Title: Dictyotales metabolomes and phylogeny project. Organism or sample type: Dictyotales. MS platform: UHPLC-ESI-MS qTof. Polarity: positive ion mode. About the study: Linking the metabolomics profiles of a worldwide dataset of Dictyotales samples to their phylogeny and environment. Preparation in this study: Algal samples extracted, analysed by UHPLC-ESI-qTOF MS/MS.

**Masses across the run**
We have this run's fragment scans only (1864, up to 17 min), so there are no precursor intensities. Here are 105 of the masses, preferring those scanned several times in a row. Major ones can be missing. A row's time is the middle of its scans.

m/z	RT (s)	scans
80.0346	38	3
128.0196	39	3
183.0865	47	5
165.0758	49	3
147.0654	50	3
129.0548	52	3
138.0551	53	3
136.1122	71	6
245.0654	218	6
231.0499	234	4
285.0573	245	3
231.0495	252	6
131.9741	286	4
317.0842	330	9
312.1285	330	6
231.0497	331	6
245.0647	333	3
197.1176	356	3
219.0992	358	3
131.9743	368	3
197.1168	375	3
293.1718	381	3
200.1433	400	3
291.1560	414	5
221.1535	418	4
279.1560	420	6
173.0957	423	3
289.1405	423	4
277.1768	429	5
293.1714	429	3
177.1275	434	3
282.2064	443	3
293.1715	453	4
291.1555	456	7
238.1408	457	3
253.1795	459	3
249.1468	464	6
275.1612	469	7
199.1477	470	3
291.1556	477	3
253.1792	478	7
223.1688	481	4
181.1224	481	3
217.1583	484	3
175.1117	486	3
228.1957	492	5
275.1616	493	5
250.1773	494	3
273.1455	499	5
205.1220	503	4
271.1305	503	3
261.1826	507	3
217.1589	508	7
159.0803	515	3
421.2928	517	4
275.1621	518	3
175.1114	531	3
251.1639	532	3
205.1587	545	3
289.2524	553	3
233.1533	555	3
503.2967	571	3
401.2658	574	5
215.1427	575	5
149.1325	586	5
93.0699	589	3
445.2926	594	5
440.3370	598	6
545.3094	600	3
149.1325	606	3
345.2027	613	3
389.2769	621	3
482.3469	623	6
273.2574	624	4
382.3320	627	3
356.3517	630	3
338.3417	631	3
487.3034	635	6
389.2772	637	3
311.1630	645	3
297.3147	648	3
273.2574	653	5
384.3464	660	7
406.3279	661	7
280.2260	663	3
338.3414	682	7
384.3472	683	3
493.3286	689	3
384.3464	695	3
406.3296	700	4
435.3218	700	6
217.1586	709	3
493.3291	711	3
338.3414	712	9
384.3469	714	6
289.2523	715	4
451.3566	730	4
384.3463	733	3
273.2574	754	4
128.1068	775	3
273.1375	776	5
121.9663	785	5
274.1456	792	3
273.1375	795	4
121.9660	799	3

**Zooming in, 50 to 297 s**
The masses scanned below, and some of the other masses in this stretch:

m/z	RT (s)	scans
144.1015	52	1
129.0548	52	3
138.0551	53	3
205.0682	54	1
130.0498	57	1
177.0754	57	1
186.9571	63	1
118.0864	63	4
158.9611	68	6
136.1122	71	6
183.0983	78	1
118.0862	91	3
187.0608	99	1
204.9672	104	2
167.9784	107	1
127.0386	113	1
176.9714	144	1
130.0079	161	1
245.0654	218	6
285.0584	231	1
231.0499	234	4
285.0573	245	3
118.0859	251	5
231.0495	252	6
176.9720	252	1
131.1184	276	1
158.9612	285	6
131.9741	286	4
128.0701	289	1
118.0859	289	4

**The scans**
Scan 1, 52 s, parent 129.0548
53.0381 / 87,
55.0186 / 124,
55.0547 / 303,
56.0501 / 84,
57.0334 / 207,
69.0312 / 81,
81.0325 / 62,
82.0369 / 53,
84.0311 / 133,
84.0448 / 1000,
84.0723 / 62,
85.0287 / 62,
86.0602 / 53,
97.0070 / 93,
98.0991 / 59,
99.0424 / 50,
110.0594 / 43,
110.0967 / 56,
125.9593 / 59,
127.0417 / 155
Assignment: Tentative composition C6H9O3+. Some main peaks are unassigned, so the spectrum may be mixed.

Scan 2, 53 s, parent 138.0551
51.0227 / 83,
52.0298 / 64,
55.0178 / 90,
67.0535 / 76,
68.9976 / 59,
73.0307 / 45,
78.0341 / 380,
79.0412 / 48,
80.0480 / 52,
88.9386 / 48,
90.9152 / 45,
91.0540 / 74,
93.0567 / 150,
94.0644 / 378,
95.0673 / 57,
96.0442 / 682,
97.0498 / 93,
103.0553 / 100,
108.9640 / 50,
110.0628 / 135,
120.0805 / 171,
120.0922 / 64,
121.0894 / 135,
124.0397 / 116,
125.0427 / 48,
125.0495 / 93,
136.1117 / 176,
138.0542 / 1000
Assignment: The ion is C7H8NO2+. Estimated probability 0.98. Class: Pyridines and derivatives.
Assigned peaks: 51.0227 = C4H3+ (loss of C3H5NO2); 55.0178 = C3H3O+ (loss of C4H5NO); 67.0535 = C5H7+ (loss of C2HNO2); 68.9976 = C3HO2+ (loss of C4H7N); 78.0341 = C5H4N+ (loss of C2H4O2); 93.0567 = C6H7N+•; 94.0644 = C6H8N+ (loss of CO2); 96.0442 = C5H6NO+ (loss of C2H2O); 124.0397 = C6H6NO2+ (loss of CH2); 138.0542 = C7H8NO2+ precursor

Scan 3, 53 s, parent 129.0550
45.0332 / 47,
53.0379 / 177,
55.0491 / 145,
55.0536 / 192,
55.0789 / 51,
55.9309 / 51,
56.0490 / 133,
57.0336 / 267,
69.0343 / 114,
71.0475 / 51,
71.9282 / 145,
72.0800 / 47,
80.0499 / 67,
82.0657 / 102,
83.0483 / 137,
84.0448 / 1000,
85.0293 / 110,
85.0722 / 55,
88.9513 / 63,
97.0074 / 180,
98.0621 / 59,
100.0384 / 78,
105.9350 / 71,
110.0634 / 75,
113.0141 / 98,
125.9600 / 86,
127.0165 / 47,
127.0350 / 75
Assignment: Mass differences fit C2H4O2 to 69.0343. Fragments with one fitting formula: 84.0448 C4H6NO+, 80.0499 C5H6N+, 57.0336 C3H5O+. Commonly read as 84.0448 (glutamate or glutamine fragment), though other structures fit. Formula: undetermined. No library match.

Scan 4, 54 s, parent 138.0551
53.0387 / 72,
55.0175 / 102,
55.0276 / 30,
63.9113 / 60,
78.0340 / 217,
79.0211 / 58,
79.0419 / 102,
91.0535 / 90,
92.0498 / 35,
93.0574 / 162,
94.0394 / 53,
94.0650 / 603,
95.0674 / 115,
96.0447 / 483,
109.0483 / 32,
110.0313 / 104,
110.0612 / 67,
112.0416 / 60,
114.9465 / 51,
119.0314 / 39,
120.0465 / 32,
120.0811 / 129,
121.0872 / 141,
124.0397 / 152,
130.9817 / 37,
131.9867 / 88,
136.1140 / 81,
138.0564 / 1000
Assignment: Mass differences fit CO to 110.0612, C2H2O to 96.0447, CO2 to 94.0650, C2H4O2 to 78.0340. Fragments with one fitting formula: 96.0447 C5H6NO+, 94.0650 C6H8N+, 92.0498 C6H6N+, 78.0340 C5H4N+, 55.0175 C3H3O+, 53.0387 C4H5+. Formula: undetermined. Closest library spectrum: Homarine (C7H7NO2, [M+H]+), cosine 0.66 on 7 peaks; too weak to name it.

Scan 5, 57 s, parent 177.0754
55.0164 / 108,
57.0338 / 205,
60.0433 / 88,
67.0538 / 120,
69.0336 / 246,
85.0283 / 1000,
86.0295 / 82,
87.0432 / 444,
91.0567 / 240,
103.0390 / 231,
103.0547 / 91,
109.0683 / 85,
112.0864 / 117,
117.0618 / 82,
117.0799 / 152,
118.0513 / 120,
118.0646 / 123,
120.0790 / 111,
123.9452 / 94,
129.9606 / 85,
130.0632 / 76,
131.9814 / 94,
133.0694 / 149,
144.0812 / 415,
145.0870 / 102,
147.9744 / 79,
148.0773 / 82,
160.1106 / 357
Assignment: Fragments with one fitting formula: 112.0864 C5H10N3+, 103.0390 C4H7O3+, 85.0283 C4H5O2+, 69.0336 C4H5O+, 67.0538 C5H7+, 57.0338 C3H5O+. Formula: undetermined. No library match.

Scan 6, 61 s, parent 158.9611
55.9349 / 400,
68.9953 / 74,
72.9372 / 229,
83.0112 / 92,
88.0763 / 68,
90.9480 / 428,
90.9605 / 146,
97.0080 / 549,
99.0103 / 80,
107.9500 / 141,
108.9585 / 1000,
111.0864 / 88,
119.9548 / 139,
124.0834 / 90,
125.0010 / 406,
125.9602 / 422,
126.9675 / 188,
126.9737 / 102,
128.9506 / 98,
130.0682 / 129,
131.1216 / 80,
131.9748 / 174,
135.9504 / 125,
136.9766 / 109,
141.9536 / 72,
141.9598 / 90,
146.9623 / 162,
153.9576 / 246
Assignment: Reads as inorganic or metal-containing ion. Estimated probability 0.80.

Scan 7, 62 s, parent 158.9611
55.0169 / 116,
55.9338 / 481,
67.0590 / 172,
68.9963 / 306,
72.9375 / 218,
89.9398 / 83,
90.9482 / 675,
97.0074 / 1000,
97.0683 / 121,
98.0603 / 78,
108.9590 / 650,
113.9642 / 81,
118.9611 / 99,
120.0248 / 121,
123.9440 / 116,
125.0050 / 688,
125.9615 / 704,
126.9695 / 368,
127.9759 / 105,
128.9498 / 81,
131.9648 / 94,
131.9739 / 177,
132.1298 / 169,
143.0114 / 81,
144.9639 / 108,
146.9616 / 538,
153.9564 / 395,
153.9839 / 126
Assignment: Reads as inorganic or metal-containing ion. Estimated probability 0.80.

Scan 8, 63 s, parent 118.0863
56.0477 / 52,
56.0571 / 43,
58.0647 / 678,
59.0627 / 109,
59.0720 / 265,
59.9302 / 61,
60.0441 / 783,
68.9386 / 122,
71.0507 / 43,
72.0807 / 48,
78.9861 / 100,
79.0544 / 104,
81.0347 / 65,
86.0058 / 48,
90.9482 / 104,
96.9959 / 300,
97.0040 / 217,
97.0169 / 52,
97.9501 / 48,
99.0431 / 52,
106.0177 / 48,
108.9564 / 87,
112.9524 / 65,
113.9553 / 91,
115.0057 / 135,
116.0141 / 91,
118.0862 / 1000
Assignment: Tentative composition C5H12NO2+. Estimated probability 0.73.
Assigned peaks: 58.0647 = C3H8N+ (loss of C2H4O2); 60.0441 = C2H6NO+ (loss of C3H6O); 72.0807 = C4H10N+ (loss of CH2O2); 118.0862 = C5H12NO2+ precursor

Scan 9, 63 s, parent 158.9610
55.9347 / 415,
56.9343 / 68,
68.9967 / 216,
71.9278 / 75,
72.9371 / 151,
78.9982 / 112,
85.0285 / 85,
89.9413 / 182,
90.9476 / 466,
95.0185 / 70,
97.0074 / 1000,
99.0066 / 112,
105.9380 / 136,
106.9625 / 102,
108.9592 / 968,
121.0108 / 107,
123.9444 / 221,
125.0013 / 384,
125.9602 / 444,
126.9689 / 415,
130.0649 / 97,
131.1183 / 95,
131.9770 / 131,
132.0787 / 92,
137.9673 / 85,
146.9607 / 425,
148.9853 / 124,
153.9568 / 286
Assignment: Reads as inorganic or metal-containing ion. Estimated probability 0.80.

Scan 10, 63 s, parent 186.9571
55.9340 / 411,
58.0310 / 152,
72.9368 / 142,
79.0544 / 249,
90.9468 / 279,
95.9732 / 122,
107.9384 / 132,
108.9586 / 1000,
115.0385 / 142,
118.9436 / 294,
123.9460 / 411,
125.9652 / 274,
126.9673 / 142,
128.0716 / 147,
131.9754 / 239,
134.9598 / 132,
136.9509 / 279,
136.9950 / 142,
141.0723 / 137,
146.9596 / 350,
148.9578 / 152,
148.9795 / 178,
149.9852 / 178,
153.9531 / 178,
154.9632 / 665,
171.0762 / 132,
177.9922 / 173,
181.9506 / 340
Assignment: Reads as inorganic or metal-containing ion. Estimated probability 0.80.

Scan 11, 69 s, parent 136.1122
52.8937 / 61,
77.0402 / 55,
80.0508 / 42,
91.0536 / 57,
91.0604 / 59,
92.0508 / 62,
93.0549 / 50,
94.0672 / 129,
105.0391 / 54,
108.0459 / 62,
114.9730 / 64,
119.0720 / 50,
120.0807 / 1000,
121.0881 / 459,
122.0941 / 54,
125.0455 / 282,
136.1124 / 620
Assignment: The ion is C9H14N+. Estimated probability 0.97.
Assigned peaks: 91.0536 = C7H7+ (loss of C2H7N); 120.0807 = C8H10N+ (loss of CH4); 121.0881 = C8H11N+•; 136.1124 = C9H14N+ precursor

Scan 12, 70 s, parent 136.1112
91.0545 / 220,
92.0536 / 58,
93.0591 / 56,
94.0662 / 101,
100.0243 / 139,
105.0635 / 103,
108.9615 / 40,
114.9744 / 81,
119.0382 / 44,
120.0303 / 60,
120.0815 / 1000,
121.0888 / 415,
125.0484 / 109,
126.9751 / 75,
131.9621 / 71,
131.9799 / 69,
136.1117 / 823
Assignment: The ion is C9H14N+. This scan alone may not settle the call. Estimated probability 0.95.
Assigned peaks: 91.0545 = C7H7+ (loss of C2H7N); 120.0815 = C8H10N+ (loss of CH4); 121.0888 = C8H11N+•; 136.1117 = C9H14N+ precursor

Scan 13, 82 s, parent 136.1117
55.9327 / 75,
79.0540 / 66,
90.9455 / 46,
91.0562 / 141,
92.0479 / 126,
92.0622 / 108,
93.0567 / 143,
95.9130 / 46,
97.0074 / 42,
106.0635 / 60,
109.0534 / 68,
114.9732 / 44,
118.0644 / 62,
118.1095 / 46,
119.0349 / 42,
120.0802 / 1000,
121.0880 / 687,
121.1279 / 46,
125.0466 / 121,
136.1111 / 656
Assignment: The ion is C9H14N+. Estimated probability 1.00.
Assigned peaks: 79.0540 = C6H7+ (loss of C3H7N); 92.0622 = C7H8+•; 93.0567 = C6H7N+•; 120.0802 = C8H10N+ (loss of CH4); 121.0880 = C8H11N+•; 136.1111 = C9H14N+ precursor

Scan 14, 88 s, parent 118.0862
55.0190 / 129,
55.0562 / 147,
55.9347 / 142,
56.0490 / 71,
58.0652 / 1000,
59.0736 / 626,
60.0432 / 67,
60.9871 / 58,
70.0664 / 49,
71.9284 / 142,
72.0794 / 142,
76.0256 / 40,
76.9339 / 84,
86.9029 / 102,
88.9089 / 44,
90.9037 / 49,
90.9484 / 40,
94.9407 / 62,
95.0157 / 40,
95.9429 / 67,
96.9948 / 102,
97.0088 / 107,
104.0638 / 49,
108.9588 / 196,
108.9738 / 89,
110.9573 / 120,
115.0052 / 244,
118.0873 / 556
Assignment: The ion is C5H12NO2+. Estimated probability 0.97.
Assigned peaks: 56.0490 = C3H6N+ (loss of C2H6O2); 58.0652 = C3H8N+ (loss of C2H4O2); 118.0873 = C5H12NO2+ precursor

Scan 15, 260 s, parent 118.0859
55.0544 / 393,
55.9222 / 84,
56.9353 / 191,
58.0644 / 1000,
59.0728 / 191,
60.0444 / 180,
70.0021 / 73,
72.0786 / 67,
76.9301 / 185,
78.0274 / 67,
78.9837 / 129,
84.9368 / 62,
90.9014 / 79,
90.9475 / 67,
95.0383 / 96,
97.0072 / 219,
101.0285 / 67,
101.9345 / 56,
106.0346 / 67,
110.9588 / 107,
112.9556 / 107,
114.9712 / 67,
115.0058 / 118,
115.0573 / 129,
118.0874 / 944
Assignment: The ion is C5H12NO2+. Estimated probability 1.00.
Assigned peaks: 55.0544 = C4H7+ (loss of CH5NO2); 58.0644 = C3H8N+ (loss of C2H4O2); 60.0444 = C2H6NO+ (loss of C3H6O); 118.0874 = C5H12NO2+ precursor

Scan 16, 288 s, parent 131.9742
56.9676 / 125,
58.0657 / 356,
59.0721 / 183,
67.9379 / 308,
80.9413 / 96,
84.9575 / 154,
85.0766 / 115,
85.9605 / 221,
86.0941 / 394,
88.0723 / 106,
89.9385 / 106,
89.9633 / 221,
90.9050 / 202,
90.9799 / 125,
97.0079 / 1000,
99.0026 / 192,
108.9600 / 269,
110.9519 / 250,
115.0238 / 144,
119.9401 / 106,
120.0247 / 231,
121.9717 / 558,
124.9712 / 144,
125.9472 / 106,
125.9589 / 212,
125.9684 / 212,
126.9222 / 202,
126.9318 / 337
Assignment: Reads as inorganic or metal-containing ion. Estimated probability 0.65.

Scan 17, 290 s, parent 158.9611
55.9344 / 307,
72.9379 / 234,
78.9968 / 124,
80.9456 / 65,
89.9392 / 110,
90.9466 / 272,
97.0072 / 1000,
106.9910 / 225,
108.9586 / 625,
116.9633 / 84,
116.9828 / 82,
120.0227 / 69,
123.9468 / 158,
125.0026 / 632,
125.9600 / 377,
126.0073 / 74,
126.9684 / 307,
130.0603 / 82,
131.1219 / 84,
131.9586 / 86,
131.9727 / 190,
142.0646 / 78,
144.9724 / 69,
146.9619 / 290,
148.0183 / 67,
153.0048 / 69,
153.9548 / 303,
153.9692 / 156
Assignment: Reads as inorganic or metal-containing ion. Estimated probability 0.80.

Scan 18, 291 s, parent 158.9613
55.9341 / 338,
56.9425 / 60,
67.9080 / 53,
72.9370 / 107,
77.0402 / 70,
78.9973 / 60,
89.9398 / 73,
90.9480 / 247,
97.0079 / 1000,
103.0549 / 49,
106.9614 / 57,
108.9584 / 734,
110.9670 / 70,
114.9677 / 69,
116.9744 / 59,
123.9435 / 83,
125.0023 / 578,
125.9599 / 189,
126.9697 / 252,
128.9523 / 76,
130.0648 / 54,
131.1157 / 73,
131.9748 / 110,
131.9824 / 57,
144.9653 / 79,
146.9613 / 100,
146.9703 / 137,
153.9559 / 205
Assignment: Reads as salt cluster ion. Estimated probability 0.80.

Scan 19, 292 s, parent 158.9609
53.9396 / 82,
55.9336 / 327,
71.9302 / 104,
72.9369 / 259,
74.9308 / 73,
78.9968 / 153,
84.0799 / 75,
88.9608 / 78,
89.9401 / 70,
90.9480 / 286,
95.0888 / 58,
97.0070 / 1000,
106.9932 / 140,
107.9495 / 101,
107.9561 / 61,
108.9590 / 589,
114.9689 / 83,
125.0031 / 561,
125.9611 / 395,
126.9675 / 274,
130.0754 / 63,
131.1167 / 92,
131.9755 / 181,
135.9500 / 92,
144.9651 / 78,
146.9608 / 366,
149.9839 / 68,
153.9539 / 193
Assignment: Reads as inorganic or metal-containing ion. Estimated probability 0.80.

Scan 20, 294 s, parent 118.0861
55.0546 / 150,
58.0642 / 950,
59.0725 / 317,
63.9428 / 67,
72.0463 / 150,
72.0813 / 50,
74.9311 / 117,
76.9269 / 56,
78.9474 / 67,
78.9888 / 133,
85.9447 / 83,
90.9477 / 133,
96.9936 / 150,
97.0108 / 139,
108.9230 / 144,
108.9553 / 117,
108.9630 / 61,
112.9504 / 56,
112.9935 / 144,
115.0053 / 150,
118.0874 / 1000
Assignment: The ion is C5H12NO2+. Estimated probability 0.99. Class: Carboxylic acids and derivatives.
Assigned peaks: 55.0546 = C4H7+ (loss of CH5NO2); 58.0642 = C3H8N+ (loss of C2H4O2); 72.0813 = C4H10N+ (loss of CH2O2); 118.0874 = C5H12NO2+ precursor

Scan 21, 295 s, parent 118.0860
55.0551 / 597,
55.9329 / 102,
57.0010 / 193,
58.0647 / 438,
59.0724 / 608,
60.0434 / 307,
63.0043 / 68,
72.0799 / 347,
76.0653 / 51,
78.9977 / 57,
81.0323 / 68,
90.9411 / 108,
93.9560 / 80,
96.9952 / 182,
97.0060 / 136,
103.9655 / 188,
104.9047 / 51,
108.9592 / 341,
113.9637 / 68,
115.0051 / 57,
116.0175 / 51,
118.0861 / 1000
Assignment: The ion is C5H12NO2+. Estimated probability 1.00. Class: Carboxylic acids and derivatives.
Assigned peaks: 55.0551 = C4H7+ (loss of CH5NO2); 58.0647 = C3H8N+ (loss of C2H4O2); 60.0434 = C2H6NO+ (loss of C3H6O); 72.0799 = C4H10N+ (loss of CH2O2); 118.0861 = C5H12NO2+ precursor

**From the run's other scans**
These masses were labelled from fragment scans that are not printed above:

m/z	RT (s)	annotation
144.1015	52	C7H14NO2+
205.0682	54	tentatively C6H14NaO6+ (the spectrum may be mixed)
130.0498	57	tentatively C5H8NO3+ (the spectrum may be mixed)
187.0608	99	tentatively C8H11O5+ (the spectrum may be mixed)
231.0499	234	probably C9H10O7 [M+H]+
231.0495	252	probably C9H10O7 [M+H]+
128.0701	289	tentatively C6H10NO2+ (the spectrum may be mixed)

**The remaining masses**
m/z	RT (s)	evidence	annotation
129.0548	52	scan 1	tentatively C6H9O3+ (the spectrum may be mixed)
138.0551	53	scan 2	C7H8NO2+
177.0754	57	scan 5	no label
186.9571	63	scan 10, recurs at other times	probably an inorganic or metal-containing ion (perhaps background, or a peak's tail)
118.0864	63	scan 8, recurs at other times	tentatively C5H12NO2+ (perhaps background, or a peak's tail)
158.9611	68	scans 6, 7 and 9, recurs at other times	probably an inorganic or metal-containing ion (perhaps background, or a peak's tail)
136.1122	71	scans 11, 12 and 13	C9H14N+
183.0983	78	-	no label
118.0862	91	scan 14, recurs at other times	C5H12NO2+ (perhaps background, or a peak's tail)
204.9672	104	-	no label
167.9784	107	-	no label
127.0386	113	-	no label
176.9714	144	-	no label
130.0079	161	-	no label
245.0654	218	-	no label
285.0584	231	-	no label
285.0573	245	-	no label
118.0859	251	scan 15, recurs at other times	C5H12NO2+ (perhaps background, or a peak's tail)
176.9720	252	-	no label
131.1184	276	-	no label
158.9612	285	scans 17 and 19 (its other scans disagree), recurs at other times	probably an inorganic or metal-containing ion (perhaps background, or a peak's tail)
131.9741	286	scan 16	probably an inorganic or metal-containing ion
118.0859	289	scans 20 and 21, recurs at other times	C5H12NO2+ (perhaps background, or a peak's tail)